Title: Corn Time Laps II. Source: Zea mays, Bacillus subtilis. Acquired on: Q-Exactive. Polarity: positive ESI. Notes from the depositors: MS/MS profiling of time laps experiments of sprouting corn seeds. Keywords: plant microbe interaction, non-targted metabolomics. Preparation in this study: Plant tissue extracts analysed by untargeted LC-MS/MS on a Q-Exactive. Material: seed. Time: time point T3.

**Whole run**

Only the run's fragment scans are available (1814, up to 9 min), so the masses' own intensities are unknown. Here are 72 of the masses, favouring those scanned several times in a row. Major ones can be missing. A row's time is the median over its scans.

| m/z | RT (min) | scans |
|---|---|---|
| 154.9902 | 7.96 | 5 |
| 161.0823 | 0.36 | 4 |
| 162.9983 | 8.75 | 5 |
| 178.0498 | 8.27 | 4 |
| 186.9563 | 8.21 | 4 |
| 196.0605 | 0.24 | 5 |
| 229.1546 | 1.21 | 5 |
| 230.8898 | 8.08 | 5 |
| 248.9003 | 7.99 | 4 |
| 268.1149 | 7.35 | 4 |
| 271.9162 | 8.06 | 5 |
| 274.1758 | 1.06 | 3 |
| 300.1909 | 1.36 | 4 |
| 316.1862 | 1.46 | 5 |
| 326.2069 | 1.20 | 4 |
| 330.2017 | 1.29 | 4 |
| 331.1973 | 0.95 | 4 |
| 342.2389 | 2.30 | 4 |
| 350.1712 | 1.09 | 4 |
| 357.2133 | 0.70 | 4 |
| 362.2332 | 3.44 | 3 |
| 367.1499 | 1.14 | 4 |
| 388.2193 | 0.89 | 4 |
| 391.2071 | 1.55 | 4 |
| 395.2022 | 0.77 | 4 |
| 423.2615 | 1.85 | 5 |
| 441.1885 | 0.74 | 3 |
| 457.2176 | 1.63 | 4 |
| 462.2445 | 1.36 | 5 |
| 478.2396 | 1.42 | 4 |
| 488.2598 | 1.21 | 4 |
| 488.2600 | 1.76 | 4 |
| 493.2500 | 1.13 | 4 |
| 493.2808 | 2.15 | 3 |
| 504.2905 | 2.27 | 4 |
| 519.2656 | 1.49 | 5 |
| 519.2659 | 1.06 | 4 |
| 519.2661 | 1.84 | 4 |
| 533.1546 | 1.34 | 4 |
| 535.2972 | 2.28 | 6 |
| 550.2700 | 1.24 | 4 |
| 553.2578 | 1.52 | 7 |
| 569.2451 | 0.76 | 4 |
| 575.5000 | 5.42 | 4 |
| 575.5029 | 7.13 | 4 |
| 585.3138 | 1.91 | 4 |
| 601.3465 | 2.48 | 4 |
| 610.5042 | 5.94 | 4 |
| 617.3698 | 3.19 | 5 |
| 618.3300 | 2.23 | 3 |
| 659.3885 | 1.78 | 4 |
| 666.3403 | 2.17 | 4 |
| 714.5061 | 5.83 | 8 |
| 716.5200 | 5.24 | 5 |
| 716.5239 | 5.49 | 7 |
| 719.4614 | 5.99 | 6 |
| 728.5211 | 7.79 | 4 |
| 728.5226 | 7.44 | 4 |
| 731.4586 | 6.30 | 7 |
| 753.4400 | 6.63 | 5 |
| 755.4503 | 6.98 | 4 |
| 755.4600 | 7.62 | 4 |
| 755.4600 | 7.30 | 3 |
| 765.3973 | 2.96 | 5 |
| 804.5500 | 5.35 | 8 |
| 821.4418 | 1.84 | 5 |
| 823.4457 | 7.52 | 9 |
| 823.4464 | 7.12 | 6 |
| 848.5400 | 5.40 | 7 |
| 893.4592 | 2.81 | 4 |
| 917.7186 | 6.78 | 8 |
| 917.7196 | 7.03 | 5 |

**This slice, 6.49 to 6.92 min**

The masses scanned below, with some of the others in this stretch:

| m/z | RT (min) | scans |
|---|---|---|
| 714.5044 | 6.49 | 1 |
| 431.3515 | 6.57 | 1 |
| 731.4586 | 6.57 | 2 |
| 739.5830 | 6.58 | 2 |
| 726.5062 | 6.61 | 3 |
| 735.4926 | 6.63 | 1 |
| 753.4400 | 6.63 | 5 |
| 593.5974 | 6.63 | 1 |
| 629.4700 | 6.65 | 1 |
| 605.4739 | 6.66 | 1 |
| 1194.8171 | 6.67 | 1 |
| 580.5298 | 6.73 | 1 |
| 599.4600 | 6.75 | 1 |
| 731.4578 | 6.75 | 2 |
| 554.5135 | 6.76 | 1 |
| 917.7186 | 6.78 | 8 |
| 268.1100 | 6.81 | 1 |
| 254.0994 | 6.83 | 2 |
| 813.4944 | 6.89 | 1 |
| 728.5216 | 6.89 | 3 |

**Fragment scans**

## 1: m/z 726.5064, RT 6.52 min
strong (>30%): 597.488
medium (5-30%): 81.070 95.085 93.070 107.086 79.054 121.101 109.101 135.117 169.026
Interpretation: Tentatively CCC=CCC=CCC=CCCCCCCCC(=O)OC(COC(=O)CCCCCCCC=CCC=CCCCCC)COP(=O)(O)OC or a related isomer (C40H69O8P, [M+NH4]+). Class: Glycerophospholipids.
Peaks:
79.054 = C6H7+
81.070 = C6H9+
93.070 = C7H9+
95.085 = C7H11+
107.086 = C8H11+
109.101 = C8H13+
121.101 = C9H13+
135.117 = C10H15+
169.026 = C4H10O5P+

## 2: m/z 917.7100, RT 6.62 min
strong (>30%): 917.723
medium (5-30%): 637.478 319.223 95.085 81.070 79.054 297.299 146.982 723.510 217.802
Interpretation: Small ions: 95.085 C7H11+, 81.070 C6H9+, 79.054 C6H7+.

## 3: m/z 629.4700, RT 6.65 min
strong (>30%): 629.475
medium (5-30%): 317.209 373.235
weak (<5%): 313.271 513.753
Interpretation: Ion formula probably C37H66NaO6+.
Peaks:
317.209 = C18H30NaO3+
373.235 = C21H34NaO4+
629.475 = precursor

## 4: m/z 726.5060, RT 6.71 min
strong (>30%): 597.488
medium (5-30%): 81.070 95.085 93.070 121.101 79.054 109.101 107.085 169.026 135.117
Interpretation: Tentatively CCC=CCC=CCC=CCCCCCCCC(=O)OC(COC(=O)CCCCCCCC=CCC=CCCCCC)COP(=O)(O)OC or a related isomer (C40H69O8P, [M+NH4]+). Class: Glycerophospholipids.
Peaks:
79.054 = C6H7+
81.070 = C6H9+
93.070 = C7H9+
95.085 = C7H11+
107.085 = C8H11+
109.101 = C8H13+
121.101 = C9H13+
135.117 = C10H15+
169.026 = C4H10O5P+

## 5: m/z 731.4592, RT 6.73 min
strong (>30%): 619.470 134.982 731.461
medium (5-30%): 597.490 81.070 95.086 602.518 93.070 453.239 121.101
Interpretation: Likely formula C40H69O8P ([M+Na]+, ion C40H69NaO8P+).

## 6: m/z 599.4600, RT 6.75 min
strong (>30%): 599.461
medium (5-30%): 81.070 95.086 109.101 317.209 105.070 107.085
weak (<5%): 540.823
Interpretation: Ion formula probably C36H64NaO5+. Another ion of the same compound would help confirm this.
Peaks:
81.070 = C6H9+
95.086 = C7H11+
105.070 = C8H9+
107.085 = C8H11+
109.101 = C8H13+
317.209 = C18H30NaO3+
599.461 = precursor

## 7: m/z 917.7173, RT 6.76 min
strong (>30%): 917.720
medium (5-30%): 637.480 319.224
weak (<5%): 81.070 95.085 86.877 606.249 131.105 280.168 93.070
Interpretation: Ion formula probably C57H98NaO7+.
Peaks:
81.070 = C6H9+
93.070 = C7H9+
95.085 = C7H11+
280.168 = C16H24O4+•
319.224 = C18H32NaO3+
917.720 = precursor

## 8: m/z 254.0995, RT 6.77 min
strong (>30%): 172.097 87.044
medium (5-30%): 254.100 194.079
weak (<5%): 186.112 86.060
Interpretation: Tentatively 2-[acetyl(2-acetyloxyethyl)amino]ethyl acetate, CC(=O)OCCN(CCOC(C)=O)C(C)=O (C10H17NO5, [M+Na]+).
Ranked candidates for C10H17NO5 [M+Na]+:
2-[acetyl(2-acetyloxyethyl)amino]ethyl acetate, CC(=O)OCCN(CCOC(C)=O)C(C)=O, p=0.65
none of these, p=0.35
Peaks:
87.044 = C4H7O2+
172.097 = C8H14NO3+ loss of C2H3NaO2
194.079 = C8H13NNaO3+ loss of C2H4O2
254.100 = precursor

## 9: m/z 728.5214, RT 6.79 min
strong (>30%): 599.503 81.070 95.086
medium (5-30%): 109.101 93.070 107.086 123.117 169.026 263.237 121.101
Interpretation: Likely CCCCCC=CCC=CCCCCCCCC(=O)OCC(COP(=O)(O)OC)OC(=O)CCCCCCCC=CCC=CCCCCC or a close isomer (C40H71O8P, [M+NH4]+).
Peaks:
81.070 = C6H9+
93.070 = C7H9+
95.086 = C7H11+
107.086 = C8H11+
109.101 = C8H13+
121.101 = C9H13+
123.117 = C9H15+
169.026 = C4H10O5P+
263.237 = C18H31O+
599.503 = C39H67O4+

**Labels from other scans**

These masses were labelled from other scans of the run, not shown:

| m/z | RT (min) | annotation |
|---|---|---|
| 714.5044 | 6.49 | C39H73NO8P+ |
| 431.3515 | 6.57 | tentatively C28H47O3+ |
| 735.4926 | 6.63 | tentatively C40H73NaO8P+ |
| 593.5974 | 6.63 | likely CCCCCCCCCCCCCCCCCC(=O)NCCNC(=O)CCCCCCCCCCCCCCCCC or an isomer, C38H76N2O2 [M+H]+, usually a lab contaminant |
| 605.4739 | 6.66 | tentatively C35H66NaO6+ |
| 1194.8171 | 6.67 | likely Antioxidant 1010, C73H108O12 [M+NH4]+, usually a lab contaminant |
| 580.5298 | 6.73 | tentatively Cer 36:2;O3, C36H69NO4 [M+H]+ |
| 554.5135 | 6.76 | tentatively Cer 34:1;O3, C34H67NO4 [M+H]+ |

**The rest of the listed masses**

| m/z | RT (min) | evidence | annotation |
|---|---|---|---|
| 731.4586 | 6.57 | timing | probably [M+Na]+ of the molecule that gives 726.5062 (C40H69O8P) |
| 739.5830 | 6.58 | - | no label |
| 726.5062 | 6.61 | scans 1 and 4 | tentatively CCC=CCC=CCC=CCCCCCCCC(=O)OC(COC(=O)CCCCCCCC=CCC=CCCCCC)COP(=O)(O)OC or an isomer, C40H69O8P [M+NH4]+ |
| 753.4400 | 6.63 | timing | probably [M+2Na-H]+ of the molecule that gives 726.5062 (C40H69O8P) |
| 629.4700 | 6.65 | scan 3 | tentatively C37H66NaO6+ |
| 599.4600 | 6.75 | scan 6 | tentatively C36H64NaO5+ |
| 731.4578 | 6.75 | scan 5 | probably C40H69O8P [M+Na]+ |
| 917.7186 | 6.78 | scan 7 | tentatively C57H98NaO7+ |
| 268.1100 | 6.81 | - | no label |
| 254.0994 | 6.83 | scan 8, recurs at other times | tentatively 2-[acetyl(2-acetyloxyethyl)amino]ethyl acetate, C10H17NO5 [M+Na]+, usually a lab contaminant (perhaps background, or a peak's tail) |
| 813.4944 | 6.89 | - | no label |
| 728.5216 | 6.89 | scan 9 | likely CCCCCC=CCC=CCCCCCCCC(=O)OCC(COP(=O)(O)OC)OC(=O)CCCCCCCC=CCC=CCCCCC or an isomer, C40H71O8P [M+NH4]+ |

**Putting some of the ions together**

- At 6.61 min, 3 masses probably come from one molecule, tentatively CCC=CCC=CCC=CCCCCCCCC(=O)OC(COC(=O)CCCCCCCC=CCC=CCCCCC)COP(=O)(O)OC or an isomer (C40H69O8P): 726.5062 [M+NH4]+, 731.4586 [M+Na]+ and 753.4400 [M+2Na-H]+.